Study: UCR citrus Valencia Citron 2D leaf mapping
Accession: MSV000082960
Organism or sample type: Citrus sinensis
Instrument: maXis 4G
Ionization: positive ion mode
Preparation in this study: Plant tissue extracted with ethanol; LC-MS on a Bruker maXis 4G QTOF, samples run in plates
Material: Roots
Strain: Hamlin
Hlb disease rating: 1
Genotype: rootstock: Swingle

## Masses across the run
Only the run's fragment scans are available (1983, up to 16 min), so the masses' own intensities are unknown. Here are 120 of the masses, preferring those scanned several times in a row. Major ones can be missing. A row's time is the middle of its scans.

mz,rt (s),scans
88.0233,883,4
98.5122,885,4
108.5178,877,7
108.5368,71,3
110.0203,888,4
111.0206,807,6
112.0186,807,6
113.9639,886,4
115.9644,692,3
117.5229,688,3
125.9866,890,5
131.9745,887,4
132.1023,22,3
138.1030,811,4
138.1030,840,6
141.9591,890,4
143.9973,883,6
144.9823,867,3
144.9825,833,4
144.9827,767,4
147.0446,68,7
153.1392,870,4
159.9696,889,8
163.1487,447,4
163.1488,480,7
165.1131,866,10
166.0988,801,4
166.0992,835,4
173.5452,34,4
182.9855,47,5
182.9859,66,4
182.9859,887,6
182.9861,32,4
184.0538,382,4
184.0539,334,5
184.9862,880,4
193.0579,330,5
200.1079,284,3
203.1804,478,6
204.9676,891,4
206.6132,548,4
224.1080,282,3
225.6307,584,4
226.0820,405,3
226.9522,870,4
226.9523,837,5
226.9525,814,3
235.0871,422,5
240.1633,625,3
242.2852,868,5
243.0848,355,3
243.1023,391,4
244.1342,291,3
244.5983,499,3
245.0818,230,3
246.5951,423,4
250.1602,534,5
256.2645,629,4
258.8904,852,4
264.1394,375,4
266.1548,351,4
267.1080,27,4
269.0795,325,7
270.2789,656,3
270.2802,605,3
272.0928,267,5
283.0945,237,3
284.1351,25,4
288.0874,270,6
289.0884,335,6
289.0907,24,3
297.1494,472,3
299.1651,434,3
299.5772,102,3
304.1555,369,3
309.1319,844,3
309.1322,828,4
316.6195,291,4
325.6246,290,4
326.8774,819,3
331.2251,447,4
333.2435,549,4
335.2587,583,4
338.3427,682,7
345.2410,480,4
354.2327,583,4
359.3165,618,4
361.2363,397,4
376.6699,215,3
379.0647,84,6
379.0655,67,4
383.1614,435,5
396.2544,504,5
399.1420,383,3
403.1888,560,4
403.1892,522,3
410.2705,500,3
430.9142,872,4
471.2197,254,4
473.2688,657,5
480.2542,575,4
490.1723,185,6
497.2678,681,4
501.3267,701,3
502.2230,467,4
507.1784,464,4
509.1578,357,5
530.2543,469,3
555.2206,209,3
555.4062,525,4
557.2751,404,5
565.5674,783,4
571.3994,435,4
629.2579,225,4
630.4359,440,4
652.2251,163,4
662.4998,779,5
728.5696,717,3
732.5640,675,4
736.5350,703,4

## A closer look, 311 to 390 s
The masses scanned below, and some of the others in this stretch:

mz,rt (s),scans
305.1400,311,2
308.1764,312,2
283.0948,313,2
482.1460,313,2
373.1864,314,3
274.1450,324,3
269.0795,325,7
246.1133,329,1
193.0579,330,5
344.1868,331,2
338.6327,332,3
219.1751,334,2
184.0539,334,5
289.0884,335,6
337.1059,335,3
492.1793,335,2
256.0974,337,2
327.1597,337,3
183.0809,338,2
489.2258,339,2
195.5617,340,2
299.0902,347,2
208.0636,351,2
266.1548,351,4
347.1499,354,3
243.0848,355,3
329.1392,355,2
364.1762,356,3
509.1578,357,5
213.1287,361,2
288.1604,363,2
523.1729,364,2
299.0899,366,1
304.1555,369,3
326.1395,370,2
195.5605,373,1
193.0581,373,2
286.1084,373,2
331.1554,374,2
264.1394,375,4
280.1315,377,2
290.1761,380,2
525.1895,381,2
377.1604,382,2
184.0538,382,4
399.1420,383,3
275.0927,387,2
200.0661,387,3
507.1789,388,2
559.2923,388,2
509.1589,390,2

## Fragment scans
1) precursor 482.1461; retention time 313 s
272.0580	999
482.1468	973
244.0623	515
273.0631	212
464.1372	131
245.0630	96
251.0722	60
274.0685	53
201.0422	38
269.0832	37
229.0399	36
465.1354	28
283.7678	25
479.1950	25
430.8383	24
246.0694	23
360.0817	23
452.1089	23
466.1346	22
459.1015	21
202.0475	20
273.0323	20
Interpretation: Likely formula C25H23NO9 ([M+H]+, ion C25H24NO9+).

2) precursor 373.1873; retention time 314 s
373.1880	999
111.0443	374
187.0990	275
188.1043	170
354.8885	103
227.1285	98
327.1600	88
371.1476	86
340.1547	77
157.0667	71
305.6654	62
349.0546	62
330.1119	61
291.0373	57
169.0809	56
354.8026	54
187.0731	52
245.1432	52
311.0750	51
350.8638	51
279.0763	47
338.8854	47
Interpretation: The ion is C18H29O8+. A better scan would help confirm this.

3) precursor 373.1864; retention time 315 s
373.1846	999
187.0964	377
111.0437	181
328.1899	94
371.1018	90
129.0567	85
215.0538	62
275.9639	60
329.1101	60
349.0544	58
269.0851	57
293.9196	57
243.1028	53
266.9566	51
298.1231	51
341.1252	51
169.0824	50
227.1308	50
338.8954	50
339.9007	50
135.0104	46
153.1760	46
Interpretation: The ion is C18H29O8+. A better scan would help confirm this.

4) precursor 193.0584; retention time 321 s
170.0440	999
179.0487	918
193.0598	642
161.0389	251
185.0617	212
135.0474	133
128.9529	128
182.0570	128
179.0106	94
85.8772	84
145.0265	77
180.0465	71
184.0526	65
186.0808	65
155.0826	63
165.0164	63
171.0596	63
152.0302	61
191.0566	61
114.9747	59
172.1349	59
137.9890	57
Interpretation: Likely calcium adduct ion: CaC6H17O2S+. Estimated probability 0.65.

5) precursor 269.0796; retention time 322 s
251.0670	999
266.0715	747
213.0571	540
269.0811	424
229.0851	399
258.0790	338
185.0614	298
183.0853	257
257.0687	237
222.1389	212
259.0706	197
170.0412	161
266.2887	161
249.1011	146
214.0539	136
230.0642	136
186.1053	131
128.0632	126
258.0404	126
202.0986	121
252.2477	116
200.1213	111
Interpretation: Best ion formula, uncertain: C14H14NaO4+. A better scan would help confirm this. Some main peaks are unassigned, so the spectrum may be mixed.

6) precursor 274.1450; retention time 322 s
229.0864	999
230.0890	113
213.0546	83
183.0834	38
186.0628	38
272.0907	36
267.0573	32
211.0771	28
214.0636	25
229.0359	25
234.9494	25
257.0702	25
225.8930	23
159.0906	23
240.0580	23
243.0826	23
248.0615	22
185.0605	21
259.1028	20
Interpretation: The ion is C16H20NO3+. A better scan would help confirm this. Estimated probability 0.94.
Annotated peaks: 229.0864: C14H13O3+ (C2H7N lost)

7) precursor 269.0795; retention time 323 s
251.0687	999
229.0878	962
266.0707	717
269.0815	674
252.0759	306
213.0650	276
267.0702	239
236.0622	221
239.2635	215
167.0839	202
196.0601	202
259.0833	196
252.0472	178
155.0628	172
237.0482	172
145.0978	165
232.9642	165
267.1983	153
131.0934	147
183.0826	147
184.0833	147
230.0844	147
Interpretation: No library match. No formula scored well. Mass differences fit H2O to 251.0687.

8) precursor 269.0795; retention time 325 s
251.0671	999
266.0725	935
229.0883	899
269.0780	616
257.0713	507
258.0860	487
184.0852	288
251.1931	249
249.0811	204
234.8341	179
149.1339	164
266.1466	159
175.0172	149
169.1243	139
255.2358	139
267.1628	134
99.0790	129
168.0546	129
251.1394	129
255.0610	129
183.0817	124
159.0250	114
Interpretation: Best ion formula, uncertain: C14H14NaO4+. A better scan would help confirm this. Some main peaks are unassigned, so the spectrum may be mixed.

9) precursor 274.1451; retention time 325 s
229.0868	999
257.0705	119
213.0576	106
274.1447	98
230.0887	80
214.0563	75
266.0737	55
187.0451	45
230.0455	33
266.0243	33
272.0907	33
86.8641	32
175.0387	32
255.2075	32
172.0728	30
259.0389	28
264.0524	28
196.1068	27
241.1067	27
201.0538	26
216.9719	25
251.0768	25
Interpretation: The ion is C16H20NO3+. A better scan would help confirm this. Estimated probability 0.97.
Annotated peaks: 229.0868: C14H13O3+ (C2H7N lost); 274.1447: C16H20NO3+ precursor

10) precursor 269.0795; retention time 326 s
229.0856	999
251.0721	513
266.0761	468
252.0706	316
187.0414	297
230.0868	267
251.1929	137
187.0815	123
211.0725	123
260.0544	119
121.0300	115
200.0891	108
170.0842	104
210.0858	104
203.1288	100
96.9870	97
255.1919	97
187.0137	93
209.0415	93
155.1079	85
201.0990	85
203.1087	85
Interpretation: Best ion formula, uncertain: C14H14NaO4+. A better scan would help confirm this. Some main peaks are unassigned, so the spectrum may be mixed.

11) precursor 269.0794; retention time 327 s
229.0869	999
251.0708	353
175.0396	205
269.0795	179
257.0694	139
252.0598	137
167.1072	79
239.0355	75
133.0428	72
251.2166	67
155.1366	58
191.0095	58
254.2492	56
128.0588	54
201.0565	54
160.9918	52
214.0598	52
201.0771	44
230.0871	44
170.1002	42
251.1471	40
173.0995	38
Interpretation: Likely formula C14H14O4 ([M+Na]+, ion C14H14NaO4+). Estimated probability 0.89. Class: Coumarins and derivatives. A better scan would help confirm this.
Annotated peaks: 175.0396: C10H7O3+ (C4H7NaO lost); 229.0869: C14H13O3+ (HNaO lost); 269.0795: C14H14NaO4+ precursor

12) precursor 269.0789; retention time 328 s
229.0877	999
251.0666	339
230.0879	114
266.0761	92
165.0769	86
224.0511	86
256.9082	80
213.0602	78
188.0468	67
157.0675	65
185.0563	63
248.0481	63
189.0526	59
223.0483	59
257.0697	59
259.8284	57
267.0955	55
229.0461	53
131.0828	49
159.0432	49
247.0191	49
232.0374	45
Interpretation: Best ion formula, uncertain: C14H14NaO4+. Estimated probability 0.59.
Annotated peaks: 159.0432: C10H7O2+; 185.0563: C10H10NaO2+ (C4H4O2 lost); 189.0526: C9H10NaO3+ (C5H4O lost); 229.0461: C11H10NaO4+ (C3H4 lost); 229.0877: C14H13O3+ (HNaO lost); 251.0666: C14H12NaO3+ (H2O lost)

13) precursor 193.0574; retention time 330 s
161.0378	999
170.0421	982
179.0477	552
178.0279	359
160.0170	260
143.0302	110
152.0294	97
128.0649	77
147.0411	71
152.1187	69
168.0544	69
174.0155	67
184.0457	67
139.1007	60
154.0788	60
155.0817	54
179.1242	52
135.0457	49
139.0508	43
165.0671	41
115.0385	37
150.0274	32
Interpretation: Likely calcium adduct ion: CaC6H17O2S+. Estimated probability 0.59.

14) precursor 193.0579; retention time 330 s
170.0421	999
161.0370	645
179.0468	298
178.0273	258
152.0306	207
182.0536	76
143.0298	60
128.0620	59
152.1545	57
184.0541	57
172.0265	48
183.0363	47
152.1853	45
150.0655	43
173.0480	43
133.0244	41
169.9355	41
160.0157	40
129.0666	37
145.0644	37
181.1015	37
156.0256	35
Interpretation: Likely calcium adduct ion: CaC6H17O2S+. Estimated probability 0.59.

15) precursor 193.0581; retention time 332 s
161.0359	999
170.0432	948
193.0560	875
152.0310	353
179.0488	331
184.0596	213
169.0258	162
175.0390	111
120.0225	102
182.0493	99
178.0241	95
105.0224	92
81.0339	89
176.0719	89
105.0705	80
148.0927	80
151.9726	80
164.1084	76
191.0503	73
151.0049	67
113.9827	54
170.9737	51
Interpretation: Likely calcium adduct ion: CaC6H17O2S+. Estimated probability 0.59.

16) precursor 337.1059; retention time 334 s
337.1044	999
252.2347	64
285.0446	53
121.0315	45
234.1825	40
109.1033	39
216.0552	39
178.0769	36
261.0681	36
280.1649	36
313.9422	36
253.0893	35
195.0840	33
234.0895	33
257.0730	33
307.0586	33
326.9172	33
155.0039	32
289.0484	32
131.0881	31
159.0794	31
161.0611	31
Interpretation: The ion is C18H18NaO5+. This ion alone may not settle the call.

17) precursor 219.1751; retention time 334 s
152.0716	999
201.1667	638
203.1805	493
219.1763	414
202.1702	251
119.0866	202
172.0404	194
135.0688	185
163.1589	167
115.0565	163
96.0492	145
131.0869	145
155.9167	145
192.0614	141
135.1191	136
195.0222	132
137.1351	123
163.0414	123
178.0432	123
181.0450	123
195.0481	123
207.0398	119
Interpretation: The ion is C15H23O+. A better scan would help confirm this. Some main peaks are unassigned, so the spectrum may be mixed.

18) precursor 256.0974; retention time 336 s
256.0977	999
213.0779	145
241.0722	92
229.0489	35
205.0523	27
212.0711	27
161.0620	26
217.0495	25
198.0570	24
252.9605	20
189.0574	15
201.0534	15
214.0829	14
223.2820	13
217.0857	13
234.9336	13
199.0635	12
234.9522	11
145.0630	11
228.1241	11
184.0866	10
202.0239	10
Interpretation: Likely formula C15H13NO3 ([M+H]+, ion C15H14NO3+). Estimated probability 0.80.
Annotated peaks: 201.0534: C12H9O3+ (C3H5N lost); 212.0711: C13H10NO2+ (C2H4O lost); 217.0857: C13H13O3+ (C2HN lost); 256.0977: C15H14NO3+ precursor
Structure candidates for C15H13NO3 [M+H]+, most likely first: 0.20 1-hydroxy-3-methoxy-10-methylacridin-9-one, COc1cc(O)c2c(=O)c3ccccc3n(C)c2c1; 0.07 3,6-dimethoxyxanthen-9-imine, COc1ccc2c(=N)c3ccc(OC)cc3oc2c1; 0.73 not listed

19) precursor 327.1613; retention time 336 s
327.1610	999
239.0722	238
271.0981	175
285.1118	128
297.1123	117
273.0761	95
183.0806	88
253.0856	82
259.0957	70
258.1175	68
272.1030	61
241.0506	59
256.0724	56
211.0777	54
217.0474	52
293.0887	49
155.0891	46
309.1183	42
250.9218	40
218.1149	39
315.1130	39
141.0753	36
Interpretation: The ion is C20H23O4+. A better scan would help confirm this.

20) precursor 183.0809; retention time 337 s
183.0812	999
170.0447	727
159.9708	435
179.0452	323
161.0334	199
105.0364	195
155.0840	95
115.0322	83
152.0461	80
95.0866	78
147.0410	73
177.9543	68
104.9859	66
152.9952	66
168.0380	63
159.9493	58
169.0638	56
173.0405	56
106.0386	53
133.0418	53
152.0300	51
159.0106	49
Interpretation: Best ion formula, uncertain: C13H11O+. A better scan would help confirm this. Some main peaks are unassigned, so the spectrum may be mixed.

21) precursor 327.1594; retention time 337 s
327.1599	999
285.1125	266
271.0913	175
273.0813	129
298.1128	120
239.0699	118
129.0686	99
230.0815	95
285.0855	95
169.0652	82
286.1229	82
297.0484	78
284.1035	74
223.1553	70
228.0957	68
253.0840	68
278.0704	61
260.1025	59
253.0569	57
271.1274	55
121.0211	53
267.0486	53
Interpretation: Likely formula C20H22O4 ([M+H]+, ion C20H23O4+).

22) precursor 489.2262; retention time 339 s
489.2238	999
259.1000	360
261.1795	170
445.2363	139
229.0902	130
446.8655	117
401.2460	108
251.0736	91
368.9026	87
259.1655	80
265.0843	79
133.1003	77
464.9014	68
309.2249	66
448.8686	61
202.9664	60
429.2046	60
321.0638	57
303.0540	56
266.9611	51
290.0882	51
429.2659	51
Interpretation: The ion is C28H34NaO6+. A better scan would help confirm this.

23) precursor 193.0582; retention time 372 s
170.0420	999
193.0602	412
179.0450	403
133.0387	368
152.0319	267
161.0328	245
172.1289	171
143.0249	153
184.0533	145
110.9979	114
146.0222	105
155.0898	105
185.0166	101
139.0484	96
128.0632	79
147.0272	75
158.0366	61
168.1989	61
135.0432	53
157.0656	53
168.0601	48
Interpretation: Likely calcium adduct ion: CaC6H17O2S+. Estimated probability 0.60.

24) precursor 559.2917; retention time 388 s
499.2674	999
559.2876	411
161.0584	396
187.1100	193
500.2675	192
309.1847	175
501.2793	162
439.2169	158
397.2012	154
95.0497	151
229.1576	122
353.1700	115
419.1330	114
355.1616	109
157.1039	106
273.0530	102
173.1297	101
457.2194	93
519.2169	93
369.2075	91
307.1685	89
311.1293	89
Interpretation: Best ion formula, uncertain: C31H43O9+. A better scan would help confirm this. Estimated probability 0.78.
Annotated peaks: 95.0497: C6H7O+; 161.0584: C10H9O2+; 187.1100: C13H15O+; 229.1576: C16H21O+; 307.1685: C21H23O2+; 309.1847: C21H25O2+; 311.1293: C19H19O4+; 369.2075: C23H29O4+; 397.2012: C24H29O5+; 419.1330: C21H23O9+; 457.2194: C26H33O7+; 499.2674: C29H39O7+ (C2H4O2 lost); 559.2876: C31H43O9+ precursor

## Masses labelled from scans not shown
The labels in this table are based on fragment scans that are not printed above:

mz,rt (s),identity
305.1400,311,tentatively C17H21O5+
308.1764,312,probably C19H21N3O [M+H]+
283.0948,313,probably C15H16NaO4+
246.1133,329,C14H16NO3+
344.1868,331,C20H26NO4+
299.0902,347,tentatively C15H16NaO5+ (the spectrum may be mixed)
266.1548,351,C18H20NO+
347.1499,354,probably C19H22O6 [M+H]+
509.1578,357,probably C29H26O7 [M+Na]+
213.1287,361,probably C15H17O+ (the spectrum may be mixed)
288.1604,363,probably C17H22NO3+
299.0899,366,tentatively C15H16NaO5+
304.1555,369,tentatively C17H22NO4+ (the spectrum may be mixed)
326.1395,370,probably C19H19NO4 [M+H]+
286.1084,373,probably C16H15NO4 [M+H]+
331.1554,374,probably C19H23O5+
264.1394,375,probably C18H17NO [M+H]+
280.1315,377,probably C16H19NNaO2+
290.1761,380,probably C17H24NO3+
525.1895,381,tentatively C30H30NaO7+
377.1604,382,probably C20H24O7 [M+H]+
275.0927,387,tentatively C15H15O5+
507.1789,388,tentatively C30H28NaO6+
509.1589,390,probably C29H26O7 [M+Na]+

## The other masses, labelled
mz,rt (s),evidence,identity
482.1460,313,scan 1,probably C25H23NO9 [M+H]+
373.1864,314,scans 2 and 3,probably C18H29O8+
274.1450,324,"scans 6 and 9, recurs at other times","probably C16H20NO3+ (perhaps background, or a peak's tail)"
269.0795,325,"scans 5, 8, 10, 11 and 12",probably C14H14O4 [M+Na]+
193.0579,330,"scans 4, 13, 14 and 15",probably a calcium adduct ion
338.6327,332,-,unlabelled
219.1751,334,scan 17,probably C15H23O+ (the spectrum may be mixed)
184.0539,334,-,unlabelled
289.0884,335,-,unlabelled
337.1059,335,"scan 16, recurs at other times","probably C18H18NaO5+ (perhaps background, or a peak's tail)"
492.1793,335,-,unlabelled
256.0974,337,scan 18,probably C15H13NO3 [M+H]+
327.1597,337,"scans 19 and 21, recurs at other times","probably C20H22O4 [M+H]+ (perhaps background, or a peak's tail)"
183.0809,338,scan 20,tentatively C13H11O+ (the spectrum may be mixed)
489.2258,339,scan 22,probably C28H34NaO6+
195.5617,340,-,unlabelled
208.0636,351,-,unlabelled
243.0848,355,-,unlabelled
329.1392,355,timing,probably [M+H-H2O]+ of the molecule that gives 347.1499 (C19H22O6)
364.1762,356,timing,probably [M+NH4]+ of the molecule that gives 347.1499 (C19H22O6)
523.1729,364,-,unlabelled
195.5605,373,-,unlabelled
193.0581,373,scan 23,probably a calcium adduct ion
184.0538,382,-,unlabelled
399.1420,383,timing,probably [M+Na]+ of the molecule that gives 377.1604 (C20H24O7)
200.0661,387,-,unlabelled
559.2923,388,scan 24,tentatively C31H43O9+

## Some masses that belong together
- At 354 s, 3 masses probably come from one molecule, C19H22O6: 347.1499 [M+H]+, 364.1762 [M+NH4]+ and 329.1392 [M+H-H2O]+.
- At 382 s, 2 masses probably come from one molecule, C20H24O7: 377.1604 [M+H]+ and 399.1420 [M+Na]+.